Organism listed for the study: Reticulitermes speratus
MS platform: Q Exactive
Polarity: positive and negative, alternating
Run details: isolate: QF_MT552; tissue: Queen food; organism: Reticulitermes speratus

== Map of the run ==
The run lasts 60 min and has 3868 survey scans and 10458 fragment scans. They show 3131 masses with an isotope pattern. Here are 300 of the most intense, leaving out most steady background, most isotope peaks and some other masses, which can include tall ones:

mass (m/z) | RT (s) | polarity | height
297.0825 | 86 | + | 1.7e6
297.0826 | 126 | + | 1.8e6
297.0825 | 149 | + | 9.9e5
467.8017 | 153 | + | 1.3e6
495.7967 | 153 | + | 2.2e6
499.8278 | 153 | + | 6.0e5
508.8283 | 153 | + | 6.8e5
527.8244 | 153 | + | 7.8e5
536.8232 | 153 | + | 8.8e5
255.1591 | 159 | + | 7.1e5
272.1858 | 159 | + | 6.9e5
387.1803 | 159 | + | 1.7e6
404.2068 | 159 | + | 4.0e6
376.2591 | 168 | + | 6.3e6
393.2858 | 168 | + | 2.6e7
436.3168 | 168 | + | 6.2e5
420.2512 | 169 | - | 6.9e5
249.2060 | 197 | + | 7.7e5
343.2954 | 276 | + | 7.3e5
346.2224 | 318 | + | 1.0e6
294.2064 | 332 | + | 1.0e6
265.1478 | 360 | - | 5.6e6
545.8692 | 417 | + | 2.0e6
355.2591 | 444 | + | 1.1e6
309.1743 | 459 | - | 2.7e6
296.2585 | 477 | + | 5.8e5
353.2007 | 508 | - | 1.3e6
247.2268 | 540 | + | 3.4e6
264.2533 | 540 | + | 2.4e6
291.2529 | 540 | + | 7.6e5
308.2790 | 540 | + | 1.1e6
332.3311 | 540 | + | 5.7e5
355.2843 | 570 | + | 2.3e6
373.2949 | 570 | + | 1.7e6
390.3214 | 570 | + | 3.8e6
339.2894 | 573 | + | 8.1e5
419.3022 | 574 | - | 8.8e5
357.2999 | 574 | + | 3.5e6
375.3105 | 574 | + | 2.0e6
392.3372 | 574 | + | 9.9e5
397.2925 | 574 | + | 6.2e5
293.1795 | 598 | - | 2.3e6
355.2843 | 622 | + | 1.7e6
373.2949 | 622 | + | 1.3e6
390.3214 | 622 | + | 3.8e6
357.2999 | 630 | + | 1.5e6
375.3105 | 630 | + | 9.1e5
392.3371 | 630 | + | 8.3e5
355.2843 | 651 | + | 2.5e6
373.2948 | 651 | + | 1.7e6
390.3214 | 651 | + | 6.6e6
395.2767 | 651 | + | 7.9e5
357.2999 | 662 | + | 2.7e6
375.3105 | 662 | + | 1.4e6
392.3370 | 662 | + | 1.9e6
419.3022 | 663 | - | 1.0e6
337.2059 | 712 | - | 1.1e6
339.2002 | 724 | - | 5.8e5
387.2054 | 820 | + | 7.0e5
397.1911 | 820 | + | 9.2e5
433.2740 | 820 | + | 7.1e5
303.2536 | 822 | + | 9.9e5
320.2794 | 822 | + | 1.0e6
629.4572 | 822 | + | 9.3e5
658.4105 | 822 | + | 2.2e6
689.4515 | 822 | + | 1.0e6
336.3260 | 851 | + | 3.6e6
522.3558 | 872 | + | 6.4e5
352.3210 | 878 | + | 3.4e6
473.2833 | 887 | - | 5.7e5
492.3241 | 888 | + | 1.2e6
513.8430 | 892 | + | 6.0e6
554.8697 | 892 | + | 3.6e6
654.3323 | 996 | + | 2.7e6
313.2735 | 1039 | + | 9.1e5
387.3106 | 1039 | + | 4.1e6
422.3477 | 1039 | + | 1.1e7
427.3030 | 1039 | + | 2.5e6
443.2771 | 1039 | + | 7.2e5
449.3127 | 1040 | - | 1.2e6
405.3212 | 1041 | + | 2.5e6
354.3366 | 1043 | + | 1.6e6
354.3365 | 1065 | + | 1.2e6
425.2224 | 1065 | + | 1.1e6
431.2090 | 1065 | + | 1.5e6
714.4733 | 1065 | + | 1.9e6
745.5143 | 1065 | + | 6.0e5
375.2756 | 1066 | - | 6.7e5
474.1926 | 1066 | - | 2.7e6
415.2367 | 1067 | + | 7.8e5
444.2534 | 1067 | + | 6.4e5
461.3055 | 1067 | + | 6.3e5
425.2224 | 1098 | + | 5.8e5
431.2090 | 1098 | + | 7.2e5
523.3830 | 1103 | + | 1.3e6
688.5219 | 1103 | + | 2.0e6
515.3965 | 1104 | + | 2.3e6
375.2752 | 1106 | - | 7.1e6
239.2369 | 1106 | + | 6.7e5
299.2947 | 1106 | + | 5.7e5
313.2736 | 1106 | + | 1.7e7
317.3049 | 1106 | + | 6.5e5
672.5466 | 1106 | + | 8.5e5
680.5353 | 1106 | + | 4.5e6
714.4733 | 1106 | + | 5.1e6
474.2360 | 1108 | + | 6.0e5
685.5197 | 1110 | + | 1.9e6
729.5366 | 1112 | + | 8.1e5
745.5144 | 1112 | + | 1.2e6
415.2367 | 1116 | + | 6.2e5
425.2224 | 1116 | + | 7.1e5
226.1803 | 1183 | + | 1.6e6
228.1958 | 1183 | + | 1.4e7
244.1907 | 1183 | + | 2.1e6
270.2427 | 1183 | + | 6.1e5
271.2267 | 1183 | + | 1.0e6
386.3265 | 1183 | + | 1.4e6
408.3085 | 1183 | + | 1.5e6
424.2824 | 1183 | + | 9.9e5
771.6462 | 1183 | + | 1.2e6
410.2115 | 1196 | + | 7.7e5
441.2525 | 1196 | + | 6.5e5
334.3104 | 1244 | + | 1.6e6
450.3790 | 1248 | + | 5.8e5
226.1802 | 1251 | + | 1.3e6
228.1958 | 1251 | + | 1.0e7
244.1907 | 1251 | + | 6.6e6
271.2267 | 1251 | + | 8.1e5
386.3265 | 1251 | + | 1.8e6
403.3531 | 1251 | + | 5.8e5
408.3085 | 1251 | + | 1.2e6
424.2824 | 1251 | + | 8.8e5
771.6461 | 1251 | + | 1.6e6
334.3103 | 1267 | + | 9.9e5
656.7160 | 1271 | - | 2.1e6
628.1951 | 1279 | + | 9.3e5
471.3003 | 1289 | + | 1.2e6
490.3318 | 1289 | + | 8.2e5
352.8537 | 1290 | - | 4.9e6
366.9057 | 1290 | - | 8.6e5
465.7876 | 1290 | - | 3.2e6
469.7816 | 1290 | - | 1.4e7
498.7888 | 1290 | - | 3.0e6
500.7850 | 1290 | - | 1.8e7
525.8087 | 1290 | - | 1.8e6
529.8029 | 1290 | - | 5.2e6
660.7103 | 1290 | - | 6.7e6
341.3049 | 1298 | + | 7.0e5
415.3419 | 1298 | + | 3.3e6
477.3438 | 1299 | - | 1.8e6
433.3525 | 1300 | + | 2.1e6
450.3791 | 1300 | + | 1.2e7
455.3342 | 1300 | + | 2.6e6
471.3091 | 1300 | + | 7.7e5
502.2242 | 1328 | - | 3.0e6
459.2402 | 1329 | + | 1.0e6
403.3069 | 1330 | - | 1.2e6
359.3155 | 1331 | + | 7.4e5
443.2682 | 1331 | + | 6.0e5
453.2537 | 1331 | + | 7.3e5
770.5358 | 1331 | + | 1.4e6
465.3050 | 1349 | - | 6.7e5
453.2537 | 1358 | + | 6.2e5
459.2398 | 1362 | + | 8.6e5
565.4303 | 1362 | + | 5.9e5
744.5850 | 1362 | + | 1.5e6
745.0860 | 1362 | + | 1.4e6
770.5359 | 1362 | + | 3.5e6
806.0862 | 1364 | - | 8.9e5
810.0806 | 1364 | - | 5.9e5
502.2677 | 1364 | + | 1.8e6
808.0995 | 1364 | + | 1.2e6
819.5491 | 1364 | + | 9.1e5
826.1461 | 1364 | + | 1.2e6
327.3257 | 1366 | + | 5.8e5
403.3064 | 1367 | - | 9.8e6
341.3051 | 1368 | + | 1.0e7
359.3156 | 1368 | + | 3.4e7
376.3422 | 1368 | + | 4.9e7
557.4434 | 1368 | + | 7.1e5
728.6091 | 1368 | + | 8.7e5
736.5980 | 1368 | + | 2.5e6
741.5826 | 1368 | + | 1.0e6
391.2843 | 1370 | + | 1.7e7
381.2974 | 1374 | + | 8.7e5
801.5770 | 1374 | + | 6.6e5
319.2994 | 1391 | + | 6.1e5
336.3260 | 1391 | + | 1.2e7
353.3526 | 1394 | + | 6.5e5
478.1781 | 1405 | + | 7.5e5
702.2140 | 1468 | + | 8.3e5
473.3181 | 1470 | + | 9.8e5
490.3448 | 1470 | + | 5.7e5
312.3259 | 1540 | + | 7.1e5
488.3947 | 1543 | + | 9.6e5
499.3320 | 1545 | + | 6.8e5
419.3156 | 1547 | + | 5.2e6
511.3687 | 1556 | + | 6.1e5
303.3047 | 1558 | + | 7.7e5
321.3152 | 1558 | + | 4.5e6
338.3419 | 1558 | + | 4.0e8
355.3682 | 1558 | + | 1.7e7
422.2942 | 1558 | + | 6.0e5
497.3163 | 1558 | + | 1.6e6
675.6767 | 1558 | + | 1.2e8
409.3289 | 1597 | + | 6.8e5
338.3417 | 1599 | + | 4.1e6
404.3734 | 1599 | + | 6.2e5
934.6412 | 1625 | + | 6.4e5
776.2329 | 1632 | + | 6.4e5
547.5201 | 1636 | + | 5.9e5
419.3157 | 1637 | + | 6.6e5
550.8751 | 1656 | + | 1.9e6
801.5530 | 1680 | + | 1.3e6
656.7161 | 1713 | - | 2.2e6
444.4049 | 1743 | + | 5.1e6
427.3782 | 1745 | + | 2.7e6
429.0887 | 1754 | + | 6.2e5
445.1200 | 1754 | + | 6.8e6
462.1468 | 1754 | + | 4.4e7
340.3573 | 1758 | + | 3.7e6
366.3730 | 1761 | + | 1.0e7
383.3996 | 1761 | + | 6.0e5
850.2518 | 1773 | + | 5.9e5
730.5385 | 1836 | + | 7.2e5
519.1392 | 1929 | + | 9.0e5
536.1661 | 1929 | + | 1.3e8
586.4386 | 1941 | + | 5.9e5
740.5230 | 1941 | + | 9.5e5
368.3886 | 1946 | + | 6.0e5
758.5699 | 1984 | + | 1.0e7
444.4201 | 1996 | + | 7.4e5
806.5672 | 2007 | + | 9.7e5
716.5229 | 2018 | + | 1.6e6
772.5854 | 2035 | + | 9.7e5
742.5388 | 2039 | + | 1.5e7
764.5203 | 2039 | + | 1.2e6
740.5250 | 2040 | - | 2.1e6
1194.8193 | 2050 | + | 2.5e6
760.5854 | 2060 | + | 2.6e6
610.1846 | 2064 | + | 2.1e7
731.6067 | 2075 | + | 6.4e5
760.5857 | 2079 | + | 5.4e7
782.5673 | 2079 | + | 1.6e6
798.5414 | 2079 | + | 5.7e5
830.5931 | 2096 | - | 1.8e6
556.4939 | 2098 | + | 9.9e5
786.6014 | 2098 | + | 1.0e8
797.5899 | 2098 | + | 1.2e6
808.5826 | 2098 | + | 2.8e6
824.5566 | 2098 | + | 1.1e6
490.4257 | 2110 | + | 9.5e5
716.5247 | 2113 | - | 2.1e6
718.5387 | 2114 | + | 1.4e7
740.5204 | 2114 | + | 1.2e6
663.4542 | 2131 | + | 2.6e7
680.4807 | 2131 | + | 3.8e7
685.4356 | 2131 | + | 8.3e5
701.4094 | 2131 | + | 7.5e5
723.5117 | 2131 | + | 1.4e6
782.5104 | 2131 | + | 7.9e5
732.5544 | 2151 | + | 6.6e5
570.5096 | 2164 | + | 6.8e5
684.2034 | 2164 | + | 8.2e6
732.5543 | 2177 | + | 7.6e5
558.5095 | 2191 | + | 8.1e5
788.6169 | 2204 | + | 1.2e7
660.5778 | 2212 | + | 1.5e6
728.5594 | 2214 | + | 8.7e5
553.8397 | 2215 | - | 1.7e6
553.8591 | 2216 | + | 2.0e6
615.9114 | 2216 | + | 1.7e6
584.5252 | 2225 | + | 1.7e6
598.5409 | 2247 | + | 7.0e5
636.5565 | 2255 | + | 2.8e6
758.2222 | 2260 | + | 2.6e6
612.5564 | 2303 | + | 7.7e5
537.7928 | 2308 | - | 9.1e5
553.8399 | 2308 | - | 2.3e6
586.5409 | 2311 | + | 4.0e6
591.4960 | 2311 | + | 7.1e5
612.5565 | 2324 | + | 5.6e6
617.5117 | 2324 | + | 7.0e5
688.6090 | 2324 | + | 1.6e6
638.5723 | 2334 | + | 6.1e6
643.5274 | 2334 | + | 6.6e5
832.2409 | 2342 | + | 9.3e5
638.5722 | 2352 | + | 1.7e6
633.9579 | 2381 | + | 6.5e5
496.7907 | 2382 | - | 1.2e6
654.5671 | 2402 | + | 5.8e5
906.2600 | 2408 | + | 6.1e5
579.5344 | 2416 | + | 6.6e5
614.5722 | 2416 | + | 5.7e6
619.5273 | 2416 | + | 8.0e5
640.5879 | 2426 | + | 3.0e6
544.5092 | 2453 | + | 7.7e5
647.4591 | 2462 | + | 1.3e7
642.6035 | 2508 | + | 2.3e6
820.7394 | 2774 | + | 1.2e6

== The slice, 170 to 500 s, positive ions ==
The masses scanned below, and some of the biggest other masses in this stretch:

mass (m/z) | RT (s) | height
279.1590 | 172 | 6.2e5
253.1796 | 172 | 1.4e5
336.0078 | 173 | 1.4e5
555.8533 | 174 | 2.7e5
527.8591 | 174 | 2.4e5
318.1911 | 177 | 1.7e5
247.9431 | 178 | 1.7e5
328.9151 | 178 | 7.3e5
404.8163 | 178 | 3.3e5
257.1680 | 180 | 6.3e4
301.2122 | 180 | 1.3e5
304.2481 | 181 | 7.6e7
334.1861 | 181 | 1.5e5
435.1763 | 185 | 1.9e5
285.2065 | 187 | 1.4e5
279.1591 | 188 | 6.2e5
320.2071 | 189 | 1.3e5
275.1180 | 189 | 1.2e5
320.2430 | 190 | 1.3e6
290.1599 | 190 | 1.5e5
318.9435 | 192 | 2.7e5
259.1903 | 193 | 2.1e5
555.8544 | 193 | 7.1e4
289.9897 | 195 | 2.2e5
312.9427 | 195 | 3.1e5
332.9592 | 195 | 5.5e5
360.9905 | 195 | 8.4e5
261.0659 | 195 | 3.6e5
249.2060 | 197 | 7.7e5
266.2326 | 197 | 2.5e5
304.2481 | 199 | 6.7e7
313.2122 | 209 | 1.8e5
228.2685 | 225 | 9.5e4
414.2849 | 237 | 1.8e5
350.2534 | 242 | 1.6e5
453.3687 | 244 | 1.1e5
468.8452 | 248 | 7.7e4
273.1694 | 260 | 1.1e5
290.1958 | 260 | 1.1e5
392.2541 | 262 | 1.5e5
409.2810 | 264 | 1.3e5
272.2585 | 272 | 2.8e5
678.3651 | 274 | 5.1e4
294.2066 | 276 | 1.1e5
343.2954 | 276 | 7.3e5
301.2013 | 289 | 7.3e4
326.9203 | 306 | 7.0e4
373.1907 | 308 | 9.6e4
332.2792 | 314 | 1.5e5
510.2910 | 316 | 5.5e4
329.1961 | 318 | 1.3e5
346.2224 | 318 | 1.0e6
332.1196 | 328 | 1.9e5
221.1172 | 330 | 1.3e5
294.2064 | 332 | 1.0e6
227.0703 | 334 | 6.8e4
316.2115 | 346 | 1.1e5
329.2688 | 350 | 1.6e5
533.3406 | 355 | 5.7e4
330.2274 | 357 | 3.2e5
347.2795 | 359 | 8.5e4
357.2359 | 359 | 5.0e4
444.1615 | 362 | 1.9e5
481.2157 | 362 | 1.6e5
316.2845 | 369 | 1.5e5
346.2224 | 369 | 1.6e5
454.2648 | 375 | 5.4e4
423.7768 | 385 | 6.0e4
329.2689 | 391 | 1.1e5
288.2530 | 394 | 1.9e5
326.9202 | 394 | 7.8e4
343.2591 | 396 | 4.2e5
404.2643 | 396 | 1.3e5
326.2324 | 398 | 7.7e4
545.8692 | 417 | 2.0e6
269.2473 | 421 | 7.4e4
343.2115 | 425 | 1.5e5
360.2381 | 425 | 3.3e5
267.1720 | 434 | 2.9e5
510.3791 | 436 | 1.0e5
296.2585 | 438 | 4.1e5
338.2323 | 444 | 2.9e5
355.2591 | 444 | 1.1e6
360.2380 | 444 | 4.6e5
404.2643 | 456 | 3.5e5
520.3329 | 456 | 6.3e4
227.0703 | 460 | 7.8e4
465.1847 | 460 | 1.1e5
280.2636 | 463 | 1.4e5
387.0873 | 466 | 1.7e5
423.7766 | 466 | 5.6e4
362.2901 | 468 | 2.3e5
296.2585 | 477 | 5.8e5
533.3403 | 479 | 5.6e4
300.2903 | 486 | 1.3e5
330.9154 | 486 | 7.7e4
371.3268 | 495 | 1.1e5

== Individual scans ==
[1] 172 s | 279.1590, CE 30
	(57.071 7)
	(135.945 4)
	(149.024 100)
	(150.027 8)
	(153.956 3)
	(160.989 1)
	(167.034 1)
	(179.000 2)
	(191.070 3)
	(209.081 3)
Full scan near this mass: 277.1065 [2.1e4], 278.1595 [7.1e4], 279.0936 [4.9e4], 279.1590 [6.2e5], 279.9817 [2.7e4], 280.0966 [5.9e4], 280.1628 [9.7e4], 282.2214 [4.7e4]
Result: [M+H]+ of C16H22O4; a weak lead is Dibutyl phthalate, CCCCOC(=O)c1ccccc1C(=O)OCCCC or something close to it.
Peak formulas, by exact mass: m/z 57.071 C4H9+; m/z 149.024 C8H5O3+ (loss of C8H18O)

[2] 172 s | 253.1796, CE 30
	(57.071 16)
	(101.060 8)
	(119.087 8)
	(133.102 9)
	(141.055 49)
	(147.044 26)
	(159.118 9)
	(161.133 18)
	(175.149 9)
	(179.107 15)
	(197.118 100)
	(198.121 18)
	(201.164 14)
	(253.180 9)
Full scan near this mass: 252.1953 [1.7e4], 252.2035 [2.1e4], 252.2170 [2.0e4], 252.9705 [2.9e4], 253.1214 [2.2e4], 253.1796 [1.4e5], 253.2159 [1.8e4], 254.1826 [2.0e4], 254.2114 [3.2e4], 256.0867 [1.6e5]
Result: Likely formula C15H24O3 ([M+H]+, ion C15H25O3+).
Peak formulas, by exact mass: m/z 57.071 C4H9+ (loss of C11H16O3); m/z 101.060 C5H9O2+ (loss of C10H16O); m/z 119.087 C9H11+ (loss of C6H14O3); m/z 133.102 C10H13+ (loss of C5H12O3); m/z 141.055 C7H9O3+ (loss of C8H16); m/z 159.118 C12H15+; m/z 161.133 C12H17+ (loss of C3H8O3); m/z 175.149 C13H19+ (loss of C2H6O3); m/z 179.107 C11H15O2+ (loss of C4H10O); m/z 197.118 C11H17O3+ (loss of C4H8); m/z 253.180 C15H25O3+ (precursor)

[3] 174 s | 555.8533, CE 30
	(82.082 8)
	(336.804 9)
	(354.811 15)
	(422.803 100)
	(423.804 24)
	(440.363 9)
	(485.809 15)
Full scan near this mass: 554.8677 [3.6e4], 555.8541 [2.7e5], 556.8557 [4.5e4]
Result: Reads as inorganic or metal-containing ion.

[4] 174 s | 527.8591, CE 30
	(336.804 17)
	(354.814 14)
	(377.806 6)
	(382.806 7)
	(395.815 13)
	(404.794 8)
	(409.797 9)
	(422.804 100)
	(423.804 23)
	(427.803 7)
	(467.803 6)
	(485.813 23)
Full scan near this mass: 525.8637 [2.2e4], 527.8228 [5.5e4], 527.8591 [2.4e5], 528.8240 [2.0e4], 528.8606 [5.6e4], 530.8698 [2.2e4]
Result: Reads as inorganic or metal-containing ion.

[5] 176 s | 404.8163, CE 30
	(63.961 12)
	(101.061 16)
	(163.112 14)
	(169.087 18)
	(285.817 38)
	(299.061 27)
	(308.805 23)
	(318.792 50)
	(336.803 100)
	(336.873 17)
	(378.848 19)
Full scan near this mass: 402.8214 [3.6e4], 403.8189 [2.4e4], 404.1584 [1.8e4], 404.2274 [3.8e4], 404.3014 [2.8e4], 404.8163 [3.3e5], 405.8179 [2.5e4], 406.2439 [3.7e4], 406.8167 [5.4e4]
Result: Reads as inorganic or metal-containing ion.

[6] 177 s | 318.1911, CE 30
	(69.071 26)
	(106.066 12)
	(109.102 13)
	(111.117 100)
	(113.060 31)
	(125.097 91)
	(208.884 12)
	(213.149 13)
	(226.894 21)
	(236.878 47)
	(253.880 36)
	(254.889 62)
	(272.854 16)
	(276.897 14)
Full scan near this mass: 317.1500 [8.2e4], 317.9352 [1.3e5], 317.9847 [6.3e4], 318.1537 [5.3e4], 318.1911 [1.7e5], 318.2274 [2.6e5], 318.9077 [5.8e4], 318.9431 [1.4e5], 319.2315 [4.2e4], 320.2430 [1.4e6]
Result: Ion formula probably C15H28NO6+. The call may need more than this one scan. The spectrum may be mixed.
Peak formulas, by exact mass: m/z 69.071 C5H9+; m/z 109.102 C8H13+; m/z 111.117 C8H15+; m/z 113.060 C6H9O2+; m/z 125.097 C8H13O+ (loss of C7H15NO5); m/z 213.149 C12H21O3+ (loss of C3H7NO3)

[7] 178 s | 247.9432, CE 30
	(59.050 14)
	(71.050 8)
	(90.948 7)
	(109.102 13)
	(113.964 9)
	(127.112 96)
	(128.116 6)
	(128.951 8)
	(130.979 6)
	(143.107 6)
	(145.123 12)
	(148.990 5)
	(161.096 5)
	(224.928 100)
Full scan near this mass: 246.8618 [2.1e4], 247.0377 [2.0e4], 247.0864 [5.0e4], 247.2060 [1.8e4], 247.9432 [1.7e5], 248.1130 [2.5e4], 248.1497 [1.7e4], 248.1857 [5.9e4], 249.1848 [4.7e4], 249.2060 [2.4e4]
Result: Likely iron adduct ion: FeC6H8O5S+.

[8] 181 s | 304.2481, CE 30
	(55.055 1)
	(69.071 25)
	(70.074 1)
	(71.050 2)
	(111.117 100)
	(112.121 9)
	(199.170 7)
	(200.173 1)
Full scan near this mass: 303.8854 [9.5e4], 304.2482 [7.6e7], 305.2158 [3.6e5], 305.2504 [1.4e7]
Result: Likely 2,2,4-Trimethyl-1,3-pentadienol diisobutyrate, CC(C)C(=O)OCC(C)(C)C(OC(=O)C(C)C)C(C)C (C16H30O4, [M+NH4]+). Class: Carboxylic acids and derivatives.
Ranked candidates for C16H30O4 [M+NH4]+: 2,2,4-Trimethyl-1,3-pentadienol diisobutyrate, CC(C)C(=O)OCC(C)(C)C(OC(=O)C(C)C)C(C)C (87%); (3-butanoyloxy-2,2,4-trimethylpentyl) butanoate, CCCC(=O)OCC(C)(C)C(OC(=O)CCC)C(C)C (4%); something else (9%)
Peak formulas, by exact mass: m/z 69.071 C5H9+; m/z 111.117 C8H15+ (loss of C8H19NO4); m/z 199.170 C12H23O2+ (loss of C4H11NO2)

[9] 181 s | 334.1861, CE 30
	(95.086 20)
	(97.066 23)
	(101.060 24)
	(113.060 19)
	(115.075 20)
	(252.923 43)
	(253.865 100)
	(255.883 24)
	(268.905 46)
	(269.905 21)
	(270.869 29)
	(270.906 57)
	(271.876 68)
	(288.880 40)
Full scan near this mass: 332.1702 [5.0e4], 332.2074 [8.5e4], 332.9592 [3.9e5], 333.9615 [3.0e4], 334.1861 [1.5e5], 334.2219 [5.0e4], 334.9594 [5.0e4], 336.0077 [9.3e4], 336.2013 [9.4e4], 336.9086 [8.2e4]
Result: Unassigned.

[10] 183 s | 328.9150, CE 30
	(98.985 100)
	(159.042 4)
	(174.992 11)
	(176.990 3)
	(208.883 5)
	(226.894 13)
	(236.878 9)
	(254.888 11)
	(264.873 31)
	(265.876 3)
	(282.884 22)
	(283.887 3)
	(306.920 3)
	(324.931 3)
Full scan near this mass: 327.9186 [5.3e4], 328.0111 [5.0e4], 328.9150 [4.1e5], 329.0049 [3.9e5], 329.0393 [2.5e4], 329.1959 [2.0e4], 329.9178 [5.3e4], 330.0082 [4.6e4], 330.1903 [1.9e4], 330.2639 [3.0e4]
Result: Reads as inorganic or metal-containing ion. The spectrum may be mixed.

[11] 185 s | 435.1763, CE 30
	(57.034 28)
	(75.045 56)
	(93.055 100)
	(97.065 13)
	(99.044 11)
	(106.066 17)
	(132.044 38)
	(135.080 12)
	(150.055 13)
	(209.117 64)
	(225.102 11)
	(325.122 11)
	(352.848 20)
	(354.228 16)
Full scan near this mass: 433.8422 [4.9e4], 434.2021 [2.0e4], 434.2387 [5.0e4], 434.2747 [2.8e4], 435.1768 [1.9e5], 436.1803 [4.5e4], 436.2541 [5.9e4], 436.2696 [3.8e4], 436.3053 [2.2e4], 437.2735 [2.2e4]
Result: Ion formula probably C21H27N2O8+.
Ranked candidates for C21H26N2O8 [M+H]+: O=C(Nc1ccc(Cc2ccc(NC(=O)OCC(O)CO)cc2)cc1)OCC(O)CO (in silico) (18%); something else (82%)
Peak formulas, by exact mass: m/z 57.034 C3H5O+; m/z 75.045 C3H7O2+; m/z 93.055 C3H9O3+; m/z 97.065 C6H9O+; m/z 99.044 C5H7O2+; m/z 106.066 C7H8N+; m/z 132.044 C8H6NO+; m/z 135.080 C9H11O+; m/z 150.055 C8H8NO2+; m/z 209.117 C12H17O3+; m/z 225.102 C14H13N2O+

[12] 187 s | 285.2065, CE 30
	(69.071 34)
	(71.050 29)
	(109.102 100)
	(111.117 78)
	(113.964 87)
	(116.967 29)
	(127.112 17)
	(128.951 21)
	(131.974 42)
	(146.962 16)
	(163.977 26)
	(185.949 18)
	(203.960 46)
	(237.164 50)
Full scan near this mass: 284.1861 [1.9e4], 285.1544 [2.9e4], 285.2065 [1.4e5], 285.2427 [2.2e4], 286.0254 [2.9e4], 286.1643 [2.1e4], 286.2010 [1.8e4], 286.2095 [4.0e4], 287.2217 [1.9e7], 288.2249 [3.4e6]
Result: Unknown.

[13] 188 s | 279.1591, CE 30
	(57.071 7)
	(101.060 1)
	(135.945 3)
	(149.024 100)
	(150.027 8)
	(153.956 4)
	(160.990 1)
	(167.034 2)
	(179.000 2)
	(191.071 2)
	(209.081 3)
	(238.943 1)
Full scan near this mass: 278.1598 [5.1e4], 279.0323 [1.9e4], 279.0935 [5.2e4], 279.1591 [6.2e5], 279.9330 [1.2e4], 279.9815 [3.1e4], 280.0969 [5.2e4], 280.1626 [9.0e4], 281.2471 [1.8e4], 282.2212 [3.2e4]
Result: [M+H]+ of C16H22O4; a weak lead is Dibutyl phthalate, CCCCOC(=O)c1ccccc1C(=O)OCCCC or something close to it.
Peak formulas, by exact mass: m/z 57.071 C4H9+; m/z 149.024 C8H5O3+ (loss of C8H18O)

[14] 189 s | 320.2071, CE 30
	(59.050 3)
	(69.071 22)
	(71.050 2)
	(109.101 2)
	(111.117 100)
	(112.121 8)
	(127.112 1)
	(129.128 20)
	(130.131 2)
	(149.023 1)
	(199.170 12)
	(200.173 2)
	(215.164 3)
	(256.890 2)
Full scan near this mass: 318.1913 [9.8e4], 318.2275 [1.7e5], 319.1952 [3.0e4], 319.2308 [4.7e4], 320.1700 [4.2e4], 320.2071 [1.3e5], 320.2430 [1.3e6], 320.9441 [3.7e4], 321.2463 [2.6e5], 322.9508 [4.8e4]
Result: Likely formula C15H26O6 ([M+NH4]+, ion C15H30NO6+). The spectrum may be mixed.
Peak formulas, by exact mass: m/z 69.071 C5H9+; m/z 111.117 C8H15+; m/z 129.128 C8H17O+ (loss of C7H13NO5); m/z 199.170 C12H23O2+ (loss of C3H7NO4)

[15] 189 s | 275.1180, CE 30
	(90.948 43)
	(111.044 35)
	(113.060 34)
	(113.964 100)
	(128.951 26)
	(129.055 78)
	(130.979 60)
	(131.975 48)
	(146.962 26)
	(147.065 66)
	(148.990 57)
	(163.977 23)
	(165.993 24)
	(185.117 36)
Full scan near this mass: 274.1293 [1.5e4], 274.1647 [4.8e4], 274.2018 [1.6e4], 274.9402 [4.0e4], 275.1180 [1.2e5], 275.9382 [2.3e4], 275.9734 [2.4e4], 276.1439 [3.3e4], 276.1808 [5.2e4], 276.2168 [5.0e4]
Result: Likely iron adduct ion: FeC11H25NO3+.

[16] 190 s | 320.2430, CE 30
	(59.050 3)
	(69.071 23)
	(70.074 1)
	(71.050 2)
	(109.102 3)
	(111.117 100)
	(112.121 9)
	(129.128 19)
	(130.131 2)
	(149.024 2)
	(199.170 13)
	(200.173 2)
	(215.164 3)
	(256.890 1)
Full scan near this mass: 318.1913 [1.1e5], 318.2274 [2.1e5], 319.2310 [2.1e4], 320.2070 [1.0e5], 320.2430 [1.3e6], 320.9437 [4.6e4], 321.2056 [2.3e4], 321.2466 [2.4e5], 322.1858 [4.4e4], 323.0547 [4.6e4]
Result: Likely formula C16H30O5 ([M+NH4]+, ion C16H34NO5+).
Peak formulas, by exact mass: m/z 69.071 C5H9+; m/z 111.117 C8H15+; m/z 129.128 C8H17O+ (loss of C8H17NO4); m/z 199.170 C12H23O2+ (loss of C4H11NO3)

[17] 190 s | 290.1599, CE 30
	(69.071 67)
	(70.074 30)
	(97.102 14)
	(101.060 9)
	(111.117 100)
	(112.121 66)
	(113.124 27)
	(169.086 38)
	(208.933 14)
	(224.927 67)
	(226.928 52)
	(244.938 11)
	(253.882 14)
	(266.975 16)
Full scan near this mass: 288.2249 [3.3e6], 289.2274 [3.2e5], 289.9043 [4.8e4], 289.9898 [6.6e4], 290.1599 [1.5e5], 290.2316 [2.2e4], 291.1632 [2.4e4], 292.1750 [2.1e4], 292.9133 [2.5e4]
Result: Ion formula probably C13H24NO6+. The call may need more than this one scan. Some main peaks are unassigned, so the spectrum may be mixed.

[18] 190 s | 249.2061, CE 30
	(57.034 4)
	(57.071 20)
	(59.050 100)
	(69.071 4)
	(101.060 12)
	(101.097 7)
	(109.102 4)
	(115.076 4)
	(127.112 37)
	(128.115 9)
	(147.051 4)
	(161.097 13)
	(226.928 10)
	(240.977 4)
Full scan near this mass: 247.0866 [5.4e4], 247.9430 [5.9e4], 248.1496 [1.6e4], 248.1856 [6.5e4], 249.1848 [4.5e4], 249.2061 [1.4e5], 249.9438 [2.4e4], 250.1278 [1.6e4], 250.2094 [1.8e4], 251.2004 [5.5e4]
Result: Likely formula C13H28O4 ([M+H]+, ion C13H29O4+). Class: Organooxygen compounds.
Peak formulas, by exact mass: m/z 57.034 C3H5O+; m/z 57.071 C4H9+ (loss of C9H20O4); m/z 59.050 C3H7O+ (loss of C10H22O3); m/z 101.060 C5H9O2+; m/z 101.097 C6H13O+ (loss of C7H16O3); m/z 109.102 C8H13+; m/z 127.112 C8H15O+

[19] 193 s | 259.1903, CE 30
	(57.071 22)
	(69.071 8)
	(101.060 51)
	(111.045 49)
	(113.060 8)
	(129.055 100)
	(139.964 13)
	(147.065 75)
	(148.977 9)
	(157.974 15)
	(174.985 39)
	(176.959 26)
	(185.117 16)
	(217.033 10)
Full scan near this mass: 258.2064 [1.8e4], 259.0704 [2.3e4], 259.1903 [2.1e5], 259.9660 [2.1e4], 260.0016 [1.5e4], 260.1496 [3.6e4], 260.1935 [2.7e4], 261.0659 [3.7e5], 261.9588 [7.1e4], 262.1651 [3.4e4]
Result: Likely formula C14H26O4 ([M+H]+, ion C14H27O4+). Class: Fatty Acyls.
Peak formulas, by exact mass: m/z 57.071 C4H9+; m/z 69.071 C5H9+ (loss of C9H18O4); m/z 101.060 C5H9O2+ (loss of C9H18O2); m/z 111.045 C6H7O2+; m/z 113.060 C6H9O2+ (loss of C8H18O2); m/z 129.055 C6H9O3+ (loss of C8H18O); m/z 147.065 C6H11O4+ (loss of C8H16); m/z 185.117 C10H17O3+ (loss of C4H10O)

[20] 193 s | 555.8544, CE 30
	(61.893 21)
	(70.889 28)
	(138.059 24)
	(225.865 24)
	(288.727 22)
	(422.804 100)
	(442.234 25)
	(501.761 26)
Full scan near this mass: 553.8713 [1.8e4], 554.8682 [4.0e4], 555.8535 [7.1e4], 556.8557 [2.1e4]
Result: Reads as inorganic or metal-containing ion.

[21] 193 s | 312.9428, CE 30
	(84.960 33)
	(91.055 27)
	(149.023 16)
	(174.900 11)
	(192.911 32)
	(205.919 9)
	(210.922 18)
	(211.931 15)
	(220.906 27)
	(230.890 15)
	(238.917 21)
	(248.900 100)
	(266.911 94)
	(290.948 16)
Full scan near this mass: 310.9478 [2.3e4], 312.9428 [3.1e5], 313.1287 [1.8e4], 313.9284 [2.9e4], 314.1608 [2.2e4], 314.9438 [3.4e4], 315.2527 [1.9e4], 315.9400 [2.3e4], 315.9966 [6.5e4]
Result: Reads as inorganic or metal-containing ion.

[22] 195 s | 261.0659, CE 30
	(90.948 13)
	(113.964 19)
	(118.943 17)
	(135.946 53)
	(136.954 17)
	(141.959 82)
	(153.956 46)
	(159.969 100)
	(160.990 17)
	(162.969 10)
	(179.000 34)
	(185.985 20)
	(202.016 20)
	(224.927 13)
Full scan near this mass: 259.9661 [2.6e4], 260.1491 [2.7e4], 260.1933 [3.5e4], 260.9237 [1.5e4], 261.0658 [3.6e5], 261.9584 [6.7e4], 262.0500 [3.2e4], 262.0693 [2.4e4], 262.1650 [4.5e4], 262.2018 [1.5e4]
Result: Likely iron adduct ion: FeC9H19NO4+.

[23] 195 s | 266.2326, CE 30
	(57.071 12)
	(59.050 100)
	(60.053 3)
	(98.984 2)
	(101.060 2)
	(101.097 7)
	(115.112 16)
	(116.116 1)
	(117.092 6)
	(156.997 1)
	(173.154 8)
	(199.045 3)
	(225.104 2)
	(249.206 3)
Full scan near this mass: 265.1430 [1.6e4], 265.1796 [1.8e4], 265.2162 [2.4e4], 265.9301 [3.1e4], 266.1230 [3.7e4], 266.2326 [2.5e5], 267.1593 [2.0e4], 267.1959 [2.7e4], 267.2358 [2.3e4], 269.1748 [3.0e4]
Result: Elutes with scan 18, and the two masses fit one molecule, C13H28O4, as [M+H]+ there and [M+NH4]+ here. [M+NH4]+ of C13H28O4; a weak lead is Tri(propylene glycol) butyl ether, CCCCOCC(C)OCC(C)OCC(C)O or something close to it. Class: Organooxygen compounds.
Ranked candidates for C13H28O4 [M+NH4]+: Tri(propylene glycol) butyl ether, CCCCOCC(C)OCC(C)OCC(C)O (37%); 3-[3-(3-butoxypropoxy)propoxy]propan-1-ol, CCCCOCCCOCCCOCCCO (14%); something else (49%)
Peak formulas, by exact mass: m/z 57.071 C4H9+; m/z 59.050 C3H7O+; m/z 101.097 C6H13O+; m/z 115.112 C7H15O+; m/z 117.092 C6H13O2+; m/z 173.154 C10H21O2+

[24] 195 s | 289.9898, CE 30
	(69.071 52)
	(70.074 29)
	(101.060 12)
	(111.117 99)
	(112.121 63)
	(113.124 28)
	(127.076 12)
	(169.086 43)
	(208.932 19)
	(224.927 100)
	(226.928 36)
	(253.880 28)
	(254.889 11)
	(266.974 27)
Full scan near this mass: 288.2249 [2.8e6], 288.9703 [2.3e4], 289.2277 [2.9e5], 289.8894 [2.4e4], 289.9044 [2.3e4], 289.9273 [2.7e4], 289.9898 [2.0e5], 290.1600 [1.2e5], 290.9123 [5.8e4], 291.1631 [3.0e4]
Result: Reads as inorganic or metal-containing ion. This scan alone may not settle the call. The spectrum may be mixed.

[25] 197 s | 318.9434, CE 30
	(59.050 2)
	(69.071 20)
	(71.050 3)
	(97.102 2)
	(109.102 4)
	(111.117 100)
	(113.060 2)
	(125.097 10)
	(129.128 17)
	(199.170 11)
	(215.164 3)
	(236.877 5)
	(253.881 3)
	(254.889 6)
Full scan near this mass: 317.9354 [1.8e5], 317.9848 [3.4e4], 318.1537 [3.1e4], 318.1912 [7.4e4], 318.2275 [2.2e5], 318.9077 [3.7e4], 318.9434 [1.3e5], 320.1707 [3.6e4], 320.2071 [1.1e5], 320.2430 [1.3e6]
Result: No confident match or formula. The spectrum may be mixed.

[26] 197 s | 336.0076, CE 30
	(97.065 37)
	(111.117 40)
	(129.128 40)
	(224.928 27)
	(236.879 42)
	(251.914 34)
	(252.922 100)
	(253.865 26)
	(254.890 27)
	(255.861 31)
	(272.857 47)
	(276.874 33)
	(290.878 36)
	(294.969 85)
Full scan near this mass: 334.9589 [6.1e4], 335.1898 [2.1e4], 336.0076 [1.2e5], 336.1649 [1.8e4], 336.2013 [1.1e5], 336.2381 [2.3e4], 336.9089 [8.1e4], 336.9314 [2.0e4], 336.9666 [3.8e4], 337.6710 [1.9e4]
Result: Reads as metal adduct ion. The spectrum may be mixed.

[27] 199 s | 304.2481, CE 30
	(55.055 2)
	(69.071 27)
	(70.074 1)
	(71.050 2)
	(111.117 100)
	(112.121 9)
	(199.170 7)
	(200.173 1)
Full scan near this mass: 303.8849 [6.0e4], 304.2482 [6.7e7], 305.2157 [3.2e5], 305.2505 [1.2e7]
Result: Likely 2,2,4-Trimethyl-1,3-pentadienol diisobutyrate, CC(C)C(=O)OCC(C)(C)C(OC(=O)C(C)C)C(C)C (C16H30O4, [M+NH4]+).
Ranked candidates for C16H30O4 [M+NH4]+: 2,2,4-Trimethyl-1,3-pentadienol diisobutyrate, CC(C)C(=O)OCC(C)(C)C(OC(=O)C(C)C)C(C)C (87%); (3-butanoyloxy-2,2,4-trimethylpentyl) butanoate, CCCC(=O)OCC(C)(C)C(OC(=O)CCC)C(C)C (4%); something else (9%)
Peak formulas, by exact mass: m/z 69.071 C5H9+; m/z 111.117 C8H15+ (loss of C8H19NO4); m/z 199.170 C12H23O2+ (loss of C4H11NO2)

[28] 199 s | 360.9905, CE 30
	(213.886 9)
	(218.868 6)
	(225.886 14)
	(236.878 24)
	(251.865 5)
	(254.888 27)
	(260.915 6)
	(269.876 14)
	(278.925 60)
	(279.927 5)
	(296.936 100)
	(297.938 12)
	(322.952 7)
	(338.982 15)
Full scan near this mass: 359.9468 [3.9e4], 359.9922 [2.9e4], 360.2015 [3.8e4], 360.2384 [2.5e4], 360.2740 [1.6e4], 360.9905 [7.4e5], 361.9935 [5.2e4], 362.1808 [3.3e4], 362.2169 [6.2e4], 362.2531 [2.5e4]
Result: Reads as inorganic or metal-containing ion.

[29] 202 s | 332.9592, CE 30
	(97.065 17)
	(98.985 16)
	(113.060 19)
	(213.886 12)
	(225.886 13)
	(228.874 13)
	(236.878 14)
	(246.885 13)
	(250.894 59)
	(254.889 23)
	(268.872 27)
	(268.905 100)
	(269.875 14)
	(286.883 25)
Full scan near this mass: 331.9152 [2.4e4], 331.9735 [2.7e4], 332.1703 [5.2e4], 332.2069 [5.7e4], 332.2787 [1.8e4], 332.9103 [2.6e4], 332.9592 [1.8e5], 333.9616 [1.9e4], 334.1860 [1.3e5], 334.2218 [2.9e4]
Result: Reads as inorganic or metal-containing ion.

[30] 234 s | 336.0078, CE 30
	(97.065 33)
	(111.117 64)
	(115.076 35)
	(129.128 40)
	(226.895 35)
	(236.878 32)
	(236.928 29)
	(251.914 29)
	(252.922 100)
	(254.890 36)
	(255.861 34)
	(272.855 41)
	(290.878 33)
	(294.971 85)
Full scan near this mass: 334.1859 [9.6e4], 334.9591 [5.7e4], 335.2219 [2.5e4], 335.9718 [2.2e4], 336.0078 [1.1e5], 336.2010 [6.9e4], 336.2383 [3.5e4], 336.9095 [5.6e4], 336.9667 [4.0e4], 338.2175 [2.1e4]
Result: Reads as metal adduct ion. The spectrum may be mixed.

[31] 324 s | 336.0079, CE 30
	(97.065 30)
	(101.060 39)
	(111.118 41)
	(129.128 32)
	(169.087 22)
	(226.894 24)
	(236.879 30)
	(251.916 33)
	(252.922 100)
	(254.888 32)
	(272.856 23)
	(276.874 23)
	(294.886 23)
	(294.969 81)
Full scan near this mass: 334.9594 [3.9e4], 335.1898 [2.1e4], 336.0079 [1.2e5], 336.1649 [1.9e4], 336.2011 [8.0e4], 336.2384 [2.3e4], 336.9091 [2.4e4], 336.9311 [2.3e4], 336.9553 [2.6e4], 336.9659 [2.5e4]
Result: Reads as metal adduct ion.

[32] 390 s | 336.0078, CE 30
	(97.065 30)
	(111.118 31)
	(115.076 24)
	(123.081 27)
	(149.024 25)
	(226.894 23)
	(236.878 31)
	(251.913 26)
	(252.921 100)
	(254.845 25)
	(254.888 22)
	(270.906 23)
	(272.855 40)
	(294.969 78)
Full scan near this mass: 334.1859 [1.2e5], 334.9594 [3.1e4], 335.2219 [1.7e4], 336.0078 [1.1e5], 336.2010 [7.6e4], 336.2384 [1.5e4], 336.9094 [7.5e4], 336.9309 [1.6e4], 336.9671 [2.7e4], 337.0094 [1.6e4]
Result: Reads as metal adduct ion. The spectrum may be mixed.

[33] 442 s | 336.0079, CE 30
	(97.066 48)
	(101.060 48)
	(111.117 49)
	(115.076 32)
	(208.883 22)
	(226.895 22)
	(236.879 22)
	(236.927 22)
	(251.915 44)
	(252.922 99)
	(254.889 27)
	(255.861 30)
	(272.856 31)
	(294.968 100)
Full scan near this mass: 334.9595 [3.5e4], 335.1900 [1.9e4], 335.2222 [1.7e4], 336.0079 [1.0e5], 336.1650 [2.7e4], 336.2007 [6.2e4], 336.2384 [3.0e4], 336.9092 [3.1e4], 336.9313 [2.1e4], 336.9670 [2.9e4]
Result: Reads as metal adduct ion. The spectrum may be mixed.

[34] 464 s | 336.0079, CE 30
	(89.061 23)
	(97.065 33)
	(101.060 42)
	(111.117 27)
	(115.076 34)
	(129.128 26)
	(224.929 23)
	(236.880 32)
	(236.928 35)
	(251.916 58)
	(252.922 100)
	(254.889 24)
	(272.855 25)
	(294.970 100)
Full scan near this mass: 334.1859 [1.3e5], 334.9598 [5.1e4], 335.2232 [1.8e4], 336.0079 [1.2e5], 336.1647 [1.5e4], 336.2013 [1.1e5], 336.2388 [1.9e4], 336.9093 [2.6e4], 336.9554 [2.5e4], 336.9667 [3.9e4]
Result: Reads as metal adduct ion. The spectrum may be mixed.

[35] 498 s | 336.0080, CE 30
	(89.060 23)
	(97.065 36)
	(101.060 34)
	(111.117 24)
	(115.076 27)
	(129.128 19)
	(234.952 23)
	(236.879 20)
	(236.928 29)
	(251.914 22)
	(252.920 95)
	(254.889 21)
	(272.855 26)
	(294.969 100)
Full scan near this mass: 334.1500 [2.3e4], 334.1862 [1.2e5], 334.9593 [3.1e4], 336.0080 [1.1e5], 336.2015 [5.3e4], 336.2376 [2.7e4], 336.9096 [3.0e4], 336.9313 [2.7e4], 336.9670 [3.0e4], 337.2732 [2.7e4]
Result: Reads as metal adduct ion.

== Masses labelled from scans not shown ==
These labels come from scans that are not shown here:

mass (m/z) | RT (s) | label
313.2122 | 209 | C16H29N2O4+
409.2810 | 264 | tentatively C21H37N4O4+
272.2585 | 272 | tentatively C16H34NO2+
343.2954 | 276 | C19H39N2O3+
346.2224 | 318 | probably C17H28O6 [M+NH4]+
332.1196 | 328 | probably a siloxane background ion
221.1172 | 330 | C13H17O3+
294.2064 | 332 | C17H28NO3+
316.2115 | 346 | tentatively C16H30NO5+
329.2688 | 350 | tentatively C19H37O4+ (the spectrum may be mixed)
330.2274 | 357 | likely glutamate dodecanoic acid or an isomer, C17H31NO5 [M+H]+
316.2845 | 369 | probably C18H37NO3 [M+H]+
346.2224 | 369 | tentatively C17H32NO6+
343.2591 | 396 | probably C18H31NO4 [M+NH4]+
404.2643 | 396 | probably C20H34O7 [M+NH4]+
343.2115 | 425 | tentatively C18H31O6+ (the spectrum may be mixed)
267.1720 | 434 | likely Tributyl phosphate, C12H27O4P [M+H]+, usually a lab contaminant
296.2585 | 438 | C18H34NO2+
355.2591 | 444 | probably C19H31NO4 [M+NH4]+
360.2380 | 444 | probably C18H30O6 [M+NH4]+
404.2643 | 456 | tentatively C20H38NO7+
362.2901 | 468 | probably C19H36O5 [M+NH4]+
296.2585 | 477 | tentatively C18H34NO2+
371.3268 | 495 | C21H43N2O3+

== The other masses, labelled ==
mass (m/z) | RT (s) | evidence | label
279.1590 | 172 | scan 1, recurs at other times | tentatively Dibutyl phthalate or an isomer, C16H22O4 [M+H]+, usually a lab contaminant (perhaps background, or a peak's tail)
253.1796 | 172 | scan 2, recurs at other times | probably C15H24O3 [M+H]+ (perhaps background, or a peak's tail)
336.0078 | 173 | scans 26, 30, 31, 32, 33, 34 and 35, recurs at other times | probably a metal adduct ion (perhaps background, or a peak's tail)
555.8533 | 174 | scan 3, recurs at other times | probably an inorganic or metal-containing ion (perhaps background, or a peak's tail)
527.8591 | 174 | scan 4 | probably an inorganic or metal-containing ion
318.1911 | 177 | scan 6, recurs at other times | tentatively C15H28NO6+ (the spectrum may be mixed) (perhaps background, or a peak's tail)
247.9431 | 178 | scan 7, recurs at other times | probably an iron adduct ion (perhaps background, or a peak's tail)
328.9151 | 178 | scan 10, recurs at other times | probably an inorganic or metal-containing ion (perhaps background, or a peak's tail)
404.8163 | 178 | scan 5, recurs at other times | probably an inorganic or metal-containing ion (perhaps background, or a peak's tail)
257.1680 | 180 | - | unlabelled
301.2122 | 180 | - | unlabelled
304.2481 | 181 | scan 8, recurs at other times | likely 2,2,4-Trimethyl-1,3-pentadienol diisobutyrate, C16H30O4 [M+NH4]+, usually a lab contaminant (perhaps background, or a peak's tail)
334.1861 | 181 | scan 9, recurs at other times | unlabelled (perhaps background, or a peak's tail)
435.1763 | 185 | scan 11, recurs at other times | tentatively C21H27N2O8+ (perhaps background, or a peak's tail)
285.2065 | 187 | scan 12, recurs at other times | unlabelled (perhaps background, or a peak's tail)
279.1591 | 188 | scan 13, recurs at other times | tentatively Dibutyl phthalate or an isomer, C16H22O4 [M+H]+, usually a lab contaminant (perhaps background, or a peak's tail)
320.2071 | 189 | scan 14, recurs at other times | probably C15H26O6 [M+NH4]+ (the spectrum may be mixed) (perhaps background, or a peak's tail)
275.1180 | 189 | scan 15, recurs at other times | probably an iron adduct ion (perhaps background, or a peak's tail)
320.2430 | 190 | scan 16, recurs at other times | probably C16H30O5 [M+NH4]+ (perhaps background, or a peak's tail)
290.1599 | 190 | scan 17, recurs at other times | tentatively C13H24NO6+ (the spectrum may be mixed) (perhaps background, or a peak's tail)
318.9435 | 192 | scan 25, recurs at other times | unlabelled (perhaps background, or a peak's tail)
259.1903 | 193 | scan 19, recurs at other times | probably C14H26O4 [M+H]+ (perhaps background, or a peak's tail)
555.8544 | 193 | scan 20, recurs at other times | probably an inorganic or metal-containing ion (perhaps background, or a peak's tail)
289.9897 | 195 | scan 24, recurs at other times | probably an inorganic or metal-containing ion (perhaps background, or a peak's tail)
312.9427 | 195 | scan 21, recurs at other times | probably an inorganic or metal-containing ion (perhaps background, or a peak's tail)
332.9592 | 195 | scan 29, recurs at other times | probably an inorganic or metal-containing ion (perhaps background, or a peak's tail)
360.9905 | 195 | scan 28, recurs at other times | probably an inorganic or metal-containing ion (perhaps background, or a peak's tail)
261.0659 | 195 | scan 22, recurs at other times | probably an iron adduct ion (perhaps background, or a peak's tail)
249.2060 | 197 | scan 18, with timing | probably [M+H]+ of the molecule that gives 266.2326 (tentatively Tri(propylene glycol) butyl ether or an isomer), usually a lab contaminant
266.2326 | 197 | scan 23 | tentatively Tri(propylene glycol) butyl ether or an isomer, C13H28O4 [M+NH4]+, usually a lab contaminant
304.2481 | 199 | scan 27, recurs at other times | likely 2,2,4-Trimethyl-1,3-pentadienol diisobutyrate, C16H30O4 [M+NH4]+, usually a lab contaminant (perhaps background, or a peak's tail)
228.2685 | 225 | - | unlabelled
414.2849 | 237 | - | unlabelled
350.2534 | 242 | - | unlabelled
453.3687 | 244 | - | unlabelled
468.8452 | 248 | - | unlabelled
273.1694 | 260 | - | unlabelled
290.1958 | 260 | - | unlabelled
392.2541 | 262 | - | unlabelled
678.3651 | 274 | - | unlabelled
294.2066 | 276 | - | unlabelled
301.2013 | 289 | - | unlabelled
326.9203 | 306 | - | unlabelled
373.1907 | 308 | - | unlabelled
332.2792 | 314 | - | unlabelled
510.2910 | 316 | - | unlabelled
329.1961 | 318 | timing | probably [M+H]+ of the molecule that gives 346.2224 (C17H28O6)
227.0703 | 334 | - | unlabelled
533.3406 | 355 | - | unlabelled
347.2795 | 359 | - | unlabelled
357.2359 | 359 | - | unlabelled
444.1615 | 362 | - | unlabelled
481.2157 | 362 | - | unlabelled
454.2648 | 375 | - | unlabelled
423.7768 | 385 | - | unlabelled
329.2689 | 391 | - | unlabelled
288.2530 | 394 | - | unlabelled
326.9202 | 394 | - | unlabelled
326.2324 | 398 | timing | probably [M+H]+ of the molecule that gives 343.2591 (C18H31NO4)
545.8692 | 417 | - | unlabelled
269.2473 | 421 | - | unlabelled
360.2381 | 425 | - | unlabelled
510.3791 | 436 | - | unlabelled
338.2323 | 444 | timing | probably [M+H]+ of the molecule that gives 355.2591 (C19H31NO4)
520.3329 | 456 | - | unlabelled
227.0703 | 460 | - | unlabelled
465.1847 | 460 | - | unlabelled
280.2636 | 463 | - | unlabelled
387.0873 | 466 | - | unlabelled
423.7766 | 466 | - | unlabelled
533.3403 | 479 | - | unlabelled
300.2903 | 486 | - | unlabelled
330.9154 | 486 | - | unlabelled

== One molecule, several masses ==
- At 197 s, 2 masses probably come from one molecule, tentatively Tri(propylene glycol) butyl ether or an isomer (C13H28O4), usually a lab contaminant: 266.2326 [M+NH4]+ and 249.2060 [M+H]+.
- At 318 s, 2 masses probably come from one molecule, C17H28O6: 346.2224 [M+NH4]+ and 329.1961 [M+H]+.
- At 396 s, 2 masses probably come from one molecule, C18H31NO4: 343.2591 [M+NH4]+ and 326.2324 [M+H]+.
- At 444 s, 2 masses probably come from one molecule, C19H31NO4: 355.2591 [M+NH4]+ and 338.2323 [M+H]+.